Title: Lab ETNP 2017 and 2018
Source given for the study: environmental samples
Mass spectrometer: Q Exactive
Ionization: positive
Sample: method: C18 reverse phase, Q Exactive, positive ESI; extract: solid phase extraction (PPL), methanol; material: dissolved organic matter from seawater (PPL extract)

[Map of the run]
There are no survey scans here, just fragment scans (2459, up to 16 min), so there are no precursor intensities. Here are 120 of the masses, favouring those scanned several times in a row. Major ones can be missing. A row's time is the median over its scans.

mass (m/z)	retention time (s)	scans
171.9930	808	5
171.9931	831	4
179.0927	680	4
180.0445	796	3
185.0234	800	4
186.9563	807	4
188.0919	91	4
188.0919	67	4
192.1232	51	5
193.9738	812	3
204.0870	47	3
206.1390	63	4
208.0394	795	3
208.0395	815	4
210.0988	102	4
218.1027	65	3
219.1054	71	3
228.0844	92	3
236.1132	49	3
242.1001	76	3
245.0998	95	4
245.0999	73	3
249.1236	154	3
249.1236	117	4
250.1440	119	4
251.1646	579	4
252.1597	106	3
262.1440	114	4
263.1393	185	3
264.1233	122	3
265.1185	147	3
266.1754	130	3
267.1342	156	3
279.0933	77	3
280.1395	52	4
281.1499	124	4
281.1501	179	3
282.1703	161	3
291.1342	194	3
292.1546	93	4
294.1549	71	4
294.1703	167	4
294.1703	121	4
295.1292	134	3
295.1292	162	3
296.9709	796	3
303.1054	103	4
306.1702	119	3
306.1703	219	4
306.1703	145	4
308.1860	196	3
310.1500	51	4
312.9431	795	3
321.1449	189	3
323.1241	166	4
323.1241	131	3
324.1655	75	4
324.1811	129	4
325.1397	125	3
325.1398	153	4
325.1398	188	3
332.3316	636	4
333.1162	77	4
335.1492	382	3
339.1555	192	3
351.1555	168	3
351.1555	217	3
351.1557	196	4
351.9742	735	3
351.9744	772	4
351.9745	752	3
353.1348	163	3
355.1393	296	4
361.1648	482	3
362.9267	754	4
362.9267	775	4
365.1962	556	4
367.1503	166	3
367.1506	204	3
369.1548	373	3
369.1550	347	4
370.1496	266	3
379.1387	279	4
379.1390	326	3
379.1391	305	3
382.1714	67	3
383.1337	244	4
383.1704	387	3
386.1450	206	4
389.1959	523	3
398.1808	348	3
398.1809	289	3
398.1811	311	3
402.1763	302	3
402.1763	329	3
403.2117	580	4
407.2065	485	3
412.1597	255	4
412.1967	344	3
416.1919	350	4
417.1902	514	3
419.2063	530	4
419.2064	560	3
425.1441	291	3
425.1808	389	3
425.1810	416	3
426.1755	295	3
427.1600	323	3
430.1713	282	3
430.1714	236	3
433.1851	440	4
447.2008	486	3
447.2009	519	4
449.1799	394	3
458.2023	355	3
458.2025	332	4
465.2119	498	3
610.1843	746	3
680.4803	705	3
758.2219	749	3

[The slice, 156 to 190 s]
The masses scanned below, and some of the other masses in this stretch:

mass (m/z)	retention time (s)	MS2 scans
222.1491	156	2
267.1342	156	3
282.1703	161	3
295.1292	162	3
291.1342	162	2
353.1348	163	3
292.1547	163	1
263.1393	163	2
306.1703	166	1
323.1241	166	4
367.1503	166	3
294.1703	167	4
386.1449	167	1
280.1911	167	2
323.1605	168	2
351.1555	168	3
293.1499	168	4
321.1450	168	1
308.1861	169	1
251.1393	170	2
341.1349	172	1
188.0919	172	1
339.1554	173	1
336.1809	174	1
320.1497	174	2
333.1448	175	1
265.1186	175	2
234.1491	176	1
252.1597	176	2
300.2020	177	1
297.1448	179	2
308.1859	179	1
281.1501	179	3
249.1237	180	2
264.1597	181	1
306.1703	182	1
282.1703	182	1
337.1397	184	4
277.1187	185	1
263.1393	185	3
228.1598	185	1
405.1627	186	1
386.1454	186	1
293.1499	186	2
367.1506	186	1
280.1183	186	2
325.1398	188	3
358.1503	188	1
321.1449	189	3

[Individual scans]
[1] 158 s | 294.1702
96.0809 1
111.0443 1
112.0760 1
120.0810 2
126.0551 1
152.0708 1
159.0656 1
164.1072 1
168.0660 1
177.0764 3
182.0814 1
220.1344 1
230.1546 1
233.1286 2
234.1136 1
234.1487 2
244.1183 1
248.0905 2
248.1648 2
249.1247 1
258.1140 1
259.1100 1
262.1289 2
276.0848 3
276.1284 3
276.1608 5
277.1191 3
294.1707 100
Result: The ion is C16H24NO4+. Confidence 0.96.
Peak formulas, by exact mass:
- 96.0809: C6H10N+
- 111.0443: C6H7O2+
- 112.0760: C6H10NO+
- 120.0810: C8H10N+
- 126.0551: C6H8NO2+
- 152.0708: C8H10NO2+
- 159.0656: C7H11O4+
- 164.1072: C10H14NO+
- 168.0660: C8H10NO3+
- 182.0814: C9H12NO3+
- 220.1344: C13H18NO2+ (C3H6O2 lost)
- 230.1546: C15H20NO+ (CH2O2 + H2O lost)
- 234.1136: C13H16NO3+ (C3H8O lost)
- 234.1487: C14H20NO2+ (C2H4O2 lost)
- 248.1648: C15H22NO2+ (CH2O2 lost)
- 276.1608: C16H22NO3+ (H2O lost)
- 294.1707: C16H24NO4+ (precursor)

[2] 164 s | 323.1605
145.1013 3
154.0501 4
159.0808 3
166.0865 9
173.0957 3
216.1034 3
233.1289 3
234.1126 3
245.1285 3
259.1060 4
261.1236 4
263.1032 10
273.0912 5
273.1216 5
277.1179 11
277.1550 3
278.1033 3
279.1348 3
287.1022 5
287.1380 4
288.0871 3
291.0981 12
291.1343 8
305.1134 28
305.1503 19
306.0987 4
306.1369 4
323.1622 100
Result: Best ion formula, uncertain: C16H23N2O5+. This scan alone may not settle the call. Confidence 0.82.
Peak formulas, by exact mass:
- 145.1013: C11H13+
- 154.0501: C7H8NO3+
- 159.0808: C11H11O+
- 166.0865: C9H12NO2+
- 233.1289: C13H17N2O2+ (C3H6O3 lost)
- 234.1126: C13H16NO3+ (C3H7NO2 lost)
- 245.1285: C14H17N2O2+ (C2H6O3 lost)
- 261.1236: C14H17N2O3+ (C2H6O2 lost)
- 263.1032: C13H15N2O4+ (C3H8O lost)
- 277.1179: C14H17N2O4+ (C2H6O lost)
- 277.1550: C15H21N2O3+ (CH2O2 lost)
- 278.1033: C14H16NO5+ (C2H7N lost)
- 279.1348: C14H19N2O4+ (C2H4O lost)
- 291.1343: C15H19N2O4+ (CH4O lost)
- 305.1503: C16H21N2O4+ (H2O lost)
- 323.1622: C16H23N2O5+ (precursor)

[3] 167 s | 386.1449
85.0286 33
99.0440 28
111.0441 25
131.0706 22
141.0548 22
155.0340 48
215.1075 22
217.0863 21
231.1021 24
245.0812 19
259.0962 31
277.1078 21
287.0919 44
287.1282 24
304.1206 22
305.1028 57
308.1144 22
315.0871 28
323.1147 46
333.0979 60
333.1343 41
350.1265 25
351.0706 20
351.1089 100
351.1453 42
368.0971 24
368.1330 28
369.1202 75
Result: The ion is C17H24NO9+. Confidence 1.00.
Peak formulas, by exact mass:
- 85.0286: C4H5O2+
- 99.0440: C5H7O2+
- 111.0441: C6H7O2+
- 131.0706: C6H11O3+
- 141.0548: C7H9O3+
- 155.0340: C7H7O4+
- 215.1075: C14H15O2+
- 217.0863: C13H13O3+
- 231.1021: C14H15O3+
- 245.0812: C14H13O4+
- 259.0962: C15H15O4+
- 277.1078: C15H17O5+
- 287.0919: C16H15O5+
- 305.1028: C16H17O6+
- 308.1144: C15H18NO6+ (C2H6O3 lost)
- 315.0871: C17H15O6+
- 333.0979: C17H17O7+ (2 H2O + NH3 lost)
- 351.1089: C17H19O8+ (H2O + NH3 lost)

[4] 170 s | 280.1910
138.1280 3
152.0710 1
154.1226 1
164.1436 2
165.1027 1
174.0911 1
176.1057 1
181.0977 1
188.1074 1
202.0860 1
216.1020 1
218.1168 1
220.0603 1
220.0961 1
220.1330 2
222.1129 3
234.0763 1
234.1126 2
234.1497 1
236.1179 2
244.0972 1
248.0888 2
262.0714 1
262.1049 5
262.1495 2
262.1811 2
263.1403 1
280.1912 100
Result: Best ion formula, uncertain: C16H26NO3+.

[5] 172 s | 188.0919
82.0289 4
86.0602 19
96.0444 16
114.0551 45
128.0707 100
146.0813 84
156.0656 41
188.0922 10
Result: Likely formula C8H13NO4 ([M+H]+, ion C8H14NO4+). Confidence 0.89.
Peak formulas, by exact mass:
- 82.0289: C4H4NO+
- 86.0602: C4H8NO+
- 96.0444: C5H6NO+ (C3H8O3 lost)
- 114.0551: C5H8NO2+ (C3H6O2 lost)
- 128.0707: C6H10NO2+ (C2H4O2 lost)
- 146.0813: C6H12NO3+ (C2H2O lost)
- 156.0656: C7H10NO3+ (CH4O lost)
- 188.0922: C8H14NO4+ (precursor)
Possible structures for C8H13NO4 [M+H]+ (probability):
- 0.08 methyl (2S,4R)-1-acetyl-4-hydroxypyrrolidine-2-carboxylate, COC(=O)C1CC(O)CN1C(C)=O
- 0.06 methyl (Z)-2-acetamido-4-methoxybut-2-enoate, COCC=C(NC(C)=O)C(=O)OC
- 0.86 other

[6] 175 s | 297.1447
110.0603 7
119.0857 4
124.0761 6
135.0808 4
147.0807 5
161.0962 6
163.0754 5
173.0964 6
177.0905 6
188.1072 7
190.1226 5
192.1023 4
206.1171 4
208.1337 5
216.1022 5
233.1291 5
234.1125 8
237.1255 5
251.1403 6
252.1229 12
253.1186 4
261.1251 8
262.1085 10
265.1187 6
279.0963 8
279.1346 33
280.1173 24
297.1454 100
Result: The ion is C14H21N2O5+. Confidence 0.99.
Peak formulas, by exact mass:
- 110.0603: C6H8NO+
- 119.0857: C9H11+
- 124.0761: C7H10NO+
- 135.0808: C9H11O+
- 147.0807: C10H11O+
- 161.0962: C11H13O+
- 163.0754: C10H11O2+
- 177.0905: C11H13O2+
- 188.1072: C12H14NO+
- 190.1226: C12H16NO+
- 192.1023: C11H14NO2+
- 206.1171: C12H16NO2+ (C2H5NO3 lost)
- 208.1337: C12H18NO2+ (C2H3NO3 lost)
- 216.1022: C13H14NO2+
- 233.1291: C13H17N2O2+ (CH2O2 + H2O lost)
- 234.1125: C13H16NO3+ (CH5NO2 lost)
- 251.1403: C13H19N2O3+ (CH2O2 lost)
- 252.1229: C13H18NO4+ (CH3NO lost)
- 253.1186: C12H17N2O4+ (C2H4O lost)
- 262.1085: C14H16NO4+ (H2O + NH3 lost)
- 265.1187: C13H17N2O4+ (CH4O lost)
- 279.1346: C14H19N2O4+ (H2O lost)
- 280.1173: C14H18NO5+ (NH3 lost)
- 297.1454: C14H21N2O5+ (precursor)

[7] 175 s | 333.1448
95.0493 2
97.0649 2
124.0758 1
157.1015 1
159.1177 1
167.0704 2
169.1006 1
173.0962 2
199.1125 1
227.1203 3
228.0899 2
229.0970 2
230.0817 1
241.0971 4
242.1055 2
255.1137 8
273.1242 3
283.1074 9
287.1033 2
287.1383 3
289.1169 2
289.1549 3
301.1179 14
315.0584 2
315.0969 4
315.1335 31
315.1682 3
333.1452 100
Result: The ion is C17H21N2O5+. Confidence 0.99.
Peak formulas, by exact mass:
- 95.0493: C6H7O+
- 97.0649: C6H9O+
- 124.0758: C7H10NO+
- 157.1015: C12H13+
- 159.1177: C12H15+
- 167.0704: C9H11O3+
- 169.1006: C13H13+
- 199.1125: C14H15O+
- 229.0970: C13H13N2O2+
- 230.0817: C13H12NO3+
- 241.0971: C14H13N2O2+ (C3H8O3 lost)
- 255.1137: C15H15N2O2+ (C2H6O3 lost)
- 273.1242: C15H17N2O3+ (C2H4O2 lost)
- 283.1074: C16H15N2O3+
- 287.1033: C15H15N2O4+ (C2H6O lost)
- 289.1549: C16H21N2O3+ (CO2 lost)
- 301.1179: C16H17N2O4+ (CH4O lost)
- 315.1335: C17H19N2O4+ (H2O lost)
- 333.1452: C17H21N2O5+ (precursor)

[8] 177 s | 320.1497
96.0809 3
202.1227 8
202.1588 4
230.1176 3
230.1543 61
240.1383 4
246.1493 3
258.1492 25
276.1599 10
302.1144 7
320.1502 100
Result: Likely formula C17H21NO5 ([M+H]+, ion C17H22NO5+). Confidence 0.89.
Peak formulas, by exact mass:
- 96.0809: C6H10N+
- 202.1227: C13H16NO+
- 202.1588: C14H20N+
- 230.1176: C14H16NO2+ (C3H6O3 lost)
- 230.1543: C15H20NO+ (C2H2O4 lost)
- 240.1383: C16H18NO+ (CH4O4 lost)
- 246.1493: C15H20NO2+ (C2H2O3 lost)
- 258.1492: C16H20NO2+ (CH2O3 lost)
- 276.1599: C16H22NO3+ (CO2 lost)
- 302.1144: C17H18O5+•
- 320.1502: C17H22NO5+ (precursor)

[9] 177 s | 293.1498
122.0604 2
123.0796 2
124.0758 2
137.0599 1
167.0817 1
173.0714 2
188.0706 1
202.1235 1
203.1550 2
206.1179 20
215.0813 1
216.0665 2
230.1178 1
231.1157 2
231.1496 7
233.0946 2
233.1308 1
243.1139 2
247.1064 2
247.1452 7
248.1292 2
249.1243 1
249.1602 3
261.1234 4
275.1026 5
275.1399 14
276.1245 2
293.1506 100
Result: The ion is C15H21N2O4+. Confidence 0.99.
Peak formulas, by exact mass:
- 122.0604: C7H8NO+
- 124.0758: C7H10NO+
- 137.0599: C8H9O2+
- 167.0817: C8H11N2O2+
- 173.0714: C10H9N2O+
- 188.0706: C11H10NO2+
- 202.1235: C13H16NO+ (C2H5NO3 lost)
- 203.1550: C13H19N2+ (C2H2O4 lost)
- 206.1179: C12H16NO2+ (C3H5NO2 lost)
- 215.0813: C12H11N2O2+
- 216.0665: C12H10NO3+
- 230.1178: C14H16NO2+ (CH5NO2 lost)
- 231.1496: C14H19N2O+ (CH2O3 lost)
- 243.1139: C14H15N2O2+
- 247.1452: C14H19N2O2+ (CH2O2 lost)
- 248.1292: C14H18NO3+ (CH3NO lost)
- 249.1243: C13H17N2O3+ (C2H4O lost)
- 249.1602: C14H21N2O2+ (CO2 lost)
- 261.1234: C14H17N2O3+ (CH4O lost)
- 275.1399: C15H19N2O3+ (H2O lost)
- 276.1245: C15H18NO4+ (NH3 lost)
- 293.1506: C15H21N2O4+ (precursor)

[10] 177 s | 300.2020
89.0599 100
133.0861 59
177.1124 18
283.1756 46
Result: Best structure, with high confidence: Hexaethylene glycol, OCCOCCOCCOCCOCCOCCO (C12H26O7, [M+NH4]+). Confidence 0.95. Likely class: Organooxygen compounds.
Peak formulas, by exact mass:
- 89.0599: C4H9O2+
- 133.0861: C6H13O3+
- 283.1756: C12H27O7+ (NH3 lost)
Possible structures for C12H26O7 [M+NH4]+ (probability):
- 0.95 Hexaethylene glycol, OCCOCCOCCOCCOCCOCCO
- 0.05 other

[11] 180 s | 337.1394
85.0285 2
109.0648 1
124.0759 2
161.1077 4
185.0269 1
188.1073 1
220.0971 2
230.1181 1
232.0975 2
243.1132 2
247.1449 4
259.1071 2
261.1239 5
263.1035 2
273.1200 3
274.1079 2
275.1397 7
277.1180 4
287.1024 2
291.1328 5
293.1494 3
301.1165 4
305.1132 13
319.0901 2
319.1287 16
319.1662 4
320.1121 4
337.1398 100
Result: The ion is C16H21N2O6+. Confidence 1.00.
Peak formulas, by exact mass:
- 85.0285: C4H5O2+
- 109.0648: C7H9O+
- 124.0759: C7H10NO+
- 161.1077: C10H13N2+
- 188.1073: C12H14NO+
- 220.0971: C12H14NO3+
- 230.1181: C14H16NO2+
- 232.0975: C13H14NO3+
- 243.1132: C14H15N2O2+ (C2H6O4 lost)
- 247.1449: C14H19N2O2+ (C2H2O4 lost)
- 261.1239: C14H17N2O3+ (C2H4O3 lost)
- 263.1035: C13H15N2O4+ (C3H6O2 lost)
- 274.1079: C15H16NO4+ (CH5NO2 lost)
- 275.1397: C15H19N2O3+ (CH2O3 lost)
- 277.1180: C14H17N2O4+ (C2H4O2 lost)
- 287.1024: C15H15N2O4+
- 293.1494: C15H21N2O4+ (CO2 lost)
- 305.1132: C15H17N2O5+ (CH4O lost)
- 319.1287: C16H19N2O5+ (H2O lost)
- 337.1398: C16H21N2O6+ (precursor)

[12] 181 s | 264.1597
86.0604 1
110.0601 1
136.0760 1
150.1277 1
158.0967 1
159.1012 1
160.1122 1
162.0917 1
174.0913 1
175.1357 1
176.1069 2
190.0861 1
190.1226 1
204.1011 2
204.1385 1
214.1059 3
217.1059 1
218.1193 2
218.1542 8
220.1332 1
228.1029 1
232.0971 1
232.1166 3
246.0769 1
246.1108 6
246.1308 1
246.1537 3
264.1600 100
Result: The ion is C15H22NO3+. Confidence 0.98.
Peak formulas, by exact mass:
- 86.0604: C4H8NO+
- 110.0601: C6H8NO+
- 136.0760: C8H10NO+
- 150.1277: C10H16N+
- 158.0967: C11H12N+
- 159.1012: C8H15O3+
- 160.1122: C11H14N+
- 162.0917: C10H12NO+
- 174.0913: C11H12NO+ (C4H10O2 lost)
- 175.1357: C12H17N+•
- 176.1069: C11H14NO+ (C4H8O2 lost)
- 190.0861: C11H12NO2+ (C4H10O lost)
- 190.1226: C12H16NO+ (C3H6O2 lost)
- 204.1385: C13H18NO+ (C2H4O2 lost)
- 218.1542: C14H20NO+ (CH2O2 lost)
- 220.1332: C13H18NO2+ (C2H4O lost)
- 264.1600: C15H22NO3+ (precursor)

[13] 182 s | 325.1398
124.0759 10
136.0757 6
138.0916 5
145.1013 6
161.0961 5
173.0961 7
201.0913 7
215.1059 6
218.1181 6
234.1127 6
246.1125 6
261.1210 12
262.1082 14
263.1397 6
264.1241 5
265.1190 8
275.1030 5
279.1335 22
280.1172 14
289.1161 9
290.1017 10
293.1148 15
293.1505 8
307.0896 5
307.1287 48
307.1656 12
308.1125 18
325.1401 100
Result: The ion is C15H21N2O6+. Confidence 0.99.
Peak formulas, by exact mass:
- 124.0759: C7H10NO+
- 136.0757: C8H10NO+
- 138.0916: C8H12NO+
- 145.1013: C11H13+
- 161.0961: C11H13O+
- 201.0913: C13H13O2+
- 218.1181: C13H16NO2+
- 234.1127: C13H16NO3+ (C2H5NO3 lost)
- 246.1125: C14H16NO3+ (CH5NO3 lost)
- 262.1082: C14H16NO4+ (CH5NO2 lost)
- 263.1397: C14H19N2O3+ (CH2O3 lost)
- 264.1241: C14H18NO4+ (CH3NO2 lost)
- 265.1190: C13H17N2O4+ (C2H4O2 lost)
- 275.1030: C14H15N2O4+
- 279.1335: C14H19N2O4+ (CH2O2 lost)
- 290.1017: C15H16NO5+ (H2O + NH3 lost)
- 307.1287: C15H19N2O5+ (H2O lost)
- 308.1125: C15H18NO6+ (NH3 lost)
- 325.1401: C15H21N2O6+ (precursor)

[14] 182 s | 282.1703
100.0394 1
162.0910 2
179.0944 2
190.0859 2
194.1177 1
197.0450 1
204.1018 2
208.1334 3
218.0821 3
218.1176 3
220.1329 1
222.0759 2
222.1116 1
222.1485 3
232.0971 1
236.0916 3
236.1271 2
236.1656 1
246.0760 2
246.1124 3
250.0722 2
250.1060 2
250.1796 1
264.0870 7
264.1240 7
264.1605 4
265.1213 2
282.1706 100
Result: Likely formula C15H23NO4 ([M+H]+, ion C15H24NO4+).

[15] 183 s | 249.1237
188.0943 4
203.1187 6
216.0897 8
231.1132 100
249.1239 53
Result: The ion is C13H17N2O3+. Confidence 1.00.
Peak formulas, by exact mass:
- 203.1187: C12H15N2O+ (CH2O2 lost)
- 231.1132: C13H15N2O2+ (H2O lost)
- 249.1239: C13H17N2O3+ (precursor)

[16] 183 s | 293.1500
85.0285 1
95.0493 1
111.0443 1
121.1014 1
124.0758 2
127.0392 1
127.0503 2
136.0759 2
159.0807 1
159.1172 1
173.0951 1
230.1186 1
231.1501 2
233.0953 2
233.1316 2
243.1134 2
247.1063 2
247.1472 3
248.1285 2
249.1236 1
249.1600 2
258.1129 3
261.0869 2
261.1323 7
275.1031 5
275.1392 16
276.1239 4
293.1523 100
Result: Neutral losses: NH3 to 276.1239, H2O to 275.1392, H2O + NH3 to 258.1129, CO2 to 249.1600. By mass alone: 159.1172 C12H15+, 136.0759 C8H10NO+, 127.0503 C5H7N2O2+, 127.0392 C6H7O3+, 124.0758 C7H10NO+, 121.1014 C9H13+, 111.0443 C6H7O2+, 95.0493 C6H7O+, 85.0285 C4H5O2+. No formula scored well. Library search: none.

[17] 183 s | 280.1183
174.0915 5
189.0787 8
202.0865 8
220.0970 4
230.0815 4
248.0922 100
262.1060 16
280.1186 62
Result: The ion is C14H18NO5+. Confidence 1.00.
Peak formulas, by exact mass:
- 174.0915: C11H12NO+
- 202.0865: C12H12NO2+ (C2H6O3 lost)
- 220.0970: C12H14NO3+ (C2H4O2 lost)
- 230.0815: C13H12NO3+
- 248.0922: C13H14NO4+ (CH4O lost)
- 280.1186: C14H18NO5+ (precursor)

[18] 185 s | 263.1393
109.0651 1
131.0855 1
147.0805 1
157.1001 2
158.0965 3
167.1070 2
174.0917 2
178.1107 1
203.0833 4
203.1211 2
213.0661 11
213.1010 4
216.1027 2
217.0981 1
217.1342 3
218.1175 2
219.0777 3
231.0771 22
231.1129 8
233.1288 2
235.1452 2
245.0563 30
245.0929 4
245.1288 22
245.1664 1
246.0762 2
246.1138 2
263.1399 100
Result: Best ion formula, uncertain: C14H19N2O3+.

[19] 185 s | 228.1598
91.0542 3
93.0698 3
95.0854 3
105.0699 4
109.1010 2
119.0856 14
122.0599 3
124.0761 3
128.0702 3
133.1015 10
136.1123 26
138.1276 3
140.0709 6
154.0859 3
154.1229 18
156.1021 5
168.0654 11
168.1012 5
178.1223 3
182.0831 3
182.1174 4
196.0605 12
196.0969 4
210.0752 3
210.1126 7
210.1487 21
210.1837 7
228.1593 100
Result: Likely formula C12H21NO3 ([M+H]+, ion C12H22NO3+). Confidence 0.92.
Peak formulas, by exact mass:
- 91.0542: C7H7+
- 93.0698: C7H9+
- 95.0854: C7H11+
- 105.0699: C8H9+
- 109.1010: C8H13+
- 119.0856: C9H11+
- 122.0599: C7H8NO+
- 124.0761: C7H10NO+
- 128.0702: C6H10NO2+
- 133.1015: C10H13+
- 136.1123: C9H14N+ (C3H8O3 lost)
- 138.1276: C9H16N+ (C3H6O3 lost)
- 140.0709: C7H10NO2+ (C5H12O lost)
- 154.0859: C8H12NO2+ (C4H10O lost)
- 154.1229: C9H16NO+ (C3H6O2 lost)
- 156.1021: C8H14NO2+ (C4H8O lost)
- 168.1012: C9H14NO2+ (C3H8O lost)
- 178.1223: C11H16NO+
- 182.1174: C10H16NO2+ (C2H6O lost)
- 210.1487: C12H20NO2+ (H2O lost)
- 228.1593: C12H22NO3+ (precursor)

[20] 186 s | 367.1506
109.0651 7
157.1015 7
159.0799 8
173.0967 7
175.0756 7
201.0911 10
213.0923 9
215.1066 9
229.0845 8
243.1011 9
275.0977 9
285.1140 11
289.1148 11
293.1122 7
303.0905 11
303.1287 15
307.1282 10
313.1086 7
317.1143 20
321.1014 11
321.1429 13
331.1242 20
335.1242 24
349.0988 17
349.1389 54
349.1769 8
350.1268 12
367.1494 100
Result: The ion is C17H23N2O7+. This scan alone may not settle the call. Confidence 0.94.
Peak formulas, by exact mass:
- 109.0651: C7H9O+
- 157.1015: C12H13+
- 159.0799: C11H11O+
- 175.0756: C11H11O2+
- 201.0911: C13H13O2+
- 213.0923: C14H13O2+
- 215.1066: C14H15O2+
- 243.1011: C15H15O3+
- 307.1282: C15H19N2O5+ (C2H4O2 lost)
- 317.1143: C16H17N2O5+
- 335.1242: C16H19N2O6+ (CH4O lost)
- 349.1389: C17H21N2O6+ (H2O lost)
- 367.1494: C17H23N2O7+ (precursor)

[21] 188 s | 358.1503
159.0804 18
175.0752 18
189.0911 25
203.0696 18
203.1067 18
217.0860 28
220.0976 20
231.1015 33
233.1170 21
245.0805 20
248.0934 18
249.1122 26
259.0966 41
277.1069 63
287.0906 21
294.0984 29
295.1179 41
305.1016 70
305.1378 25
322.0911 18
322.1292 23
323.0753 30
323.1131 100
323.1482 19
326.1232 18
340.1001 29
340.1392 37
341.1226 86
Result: The ion is C16H24NO8+. Confidence 1.00.
Peak formulas, by exact mass:
- 159.0804: C11H11O+
- 175.0752: C11H11O2+
- 189.0911: C12H13O2+
- 203.1067: C13H15O2+
- 217.0860: C13H13O3+
- 220.0976: C12H14NO3+
- 231.1015: C14H15O3+
- 233.1170: C14H17O3+
- 245.0805: C14H13O4+
- 249.1122: C14H17O4+
- 259.0966: C15H15O4+
- 277.1069: C15H17O5+
- 294.0984: C14H16NO6+
- 295.1179: C15H19O6+ (CH5NO2 lost)
- 305.1016: C16H17O6+ (2 H2O + NH3 lost)
- 322.1292: C16H20NO6+ (2 H2O lost)
- 323.1131: C16H19O7+ (H2O + NH3 lost)
- 326.1232: C15H20NO7+ (CH4O lost)
- 340.1392: C16H22NO7+ (H2O lost)
- 341.1226: C16H21O8+ (NH3 lost)

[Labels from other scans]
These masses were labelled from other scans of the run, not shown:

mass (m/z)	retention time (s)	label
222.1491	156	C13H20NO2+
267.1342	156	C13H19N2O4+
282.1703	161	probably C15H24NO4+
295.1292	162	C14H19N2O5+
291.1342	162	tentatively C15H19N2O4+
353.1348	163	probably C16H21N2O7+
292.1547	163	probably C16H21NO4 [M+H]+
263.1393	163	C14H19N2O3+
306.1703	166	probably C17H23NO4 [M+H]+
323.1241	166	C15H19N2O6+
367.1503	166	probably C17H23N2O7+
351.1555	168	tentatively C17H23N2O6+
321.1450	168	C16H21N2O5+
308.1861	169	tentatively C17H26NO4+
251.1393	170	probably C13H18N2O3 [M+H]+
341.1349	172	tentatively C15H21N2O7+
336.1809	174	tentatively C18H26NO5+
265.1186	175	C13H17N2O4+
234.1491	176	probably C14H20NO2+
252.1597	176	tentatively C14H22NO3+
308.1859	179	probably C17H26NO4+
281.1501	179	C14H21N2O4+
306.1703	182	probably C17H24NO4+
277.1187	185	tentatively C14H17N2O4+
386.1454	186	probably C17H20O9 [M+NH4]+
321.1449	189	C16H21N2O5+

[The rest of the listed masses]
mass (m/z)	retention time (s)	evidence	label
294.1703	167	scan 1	C16H24NO4+
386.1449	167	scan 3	C17H24NO9+
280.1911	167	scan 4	tentatively C16H26NO3+
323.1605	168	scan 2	tentatively C16H23N2O5+
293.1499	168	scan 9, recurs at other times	C15H21N2O4+ (perhaps background, or a peak's tail)
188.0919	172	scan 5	probably C8H13NO4 [M+H]+
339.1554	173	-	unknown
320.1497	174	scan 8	probably C17H21NO5 [M+H]+
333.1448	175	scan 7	C17H21N2O5+
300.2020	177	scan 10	Hexaethylene glycol, C12H26O7 [M+NH4]+, usually a lab contaminant
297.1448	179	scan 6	C14H21N2O5+
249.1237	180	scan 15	C13H17N2O3+
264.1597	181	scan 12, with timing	probably [M+H-H2O]+ of the molecule that gives 282.1703 (C15H23NO4)
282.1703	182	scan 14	probably C15H23NO4 [M+H]+
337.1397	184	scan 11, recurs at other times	C16H21N2O6+ (perhaps background, or a peak's tail)
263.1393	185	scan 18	tentatively C14H19N2O3+
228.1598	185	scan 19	probably C12H21NO3 [M+H]+
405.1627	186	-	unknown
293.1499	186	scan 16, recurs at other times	unknown (perhaps background, or a peak's tail)
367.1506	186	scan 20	probably C17H23N2O7+
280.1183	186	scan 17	C14H18NO5+
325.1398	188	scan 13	C15H21N2O6+
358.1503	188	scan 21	C16H24NO8+

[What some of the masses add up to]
- At 182 s, 2 masses probably come from one molecule, C15H23NO4: 282.1703 [M+H]+ and 264.1597 [M+H-H2O]+.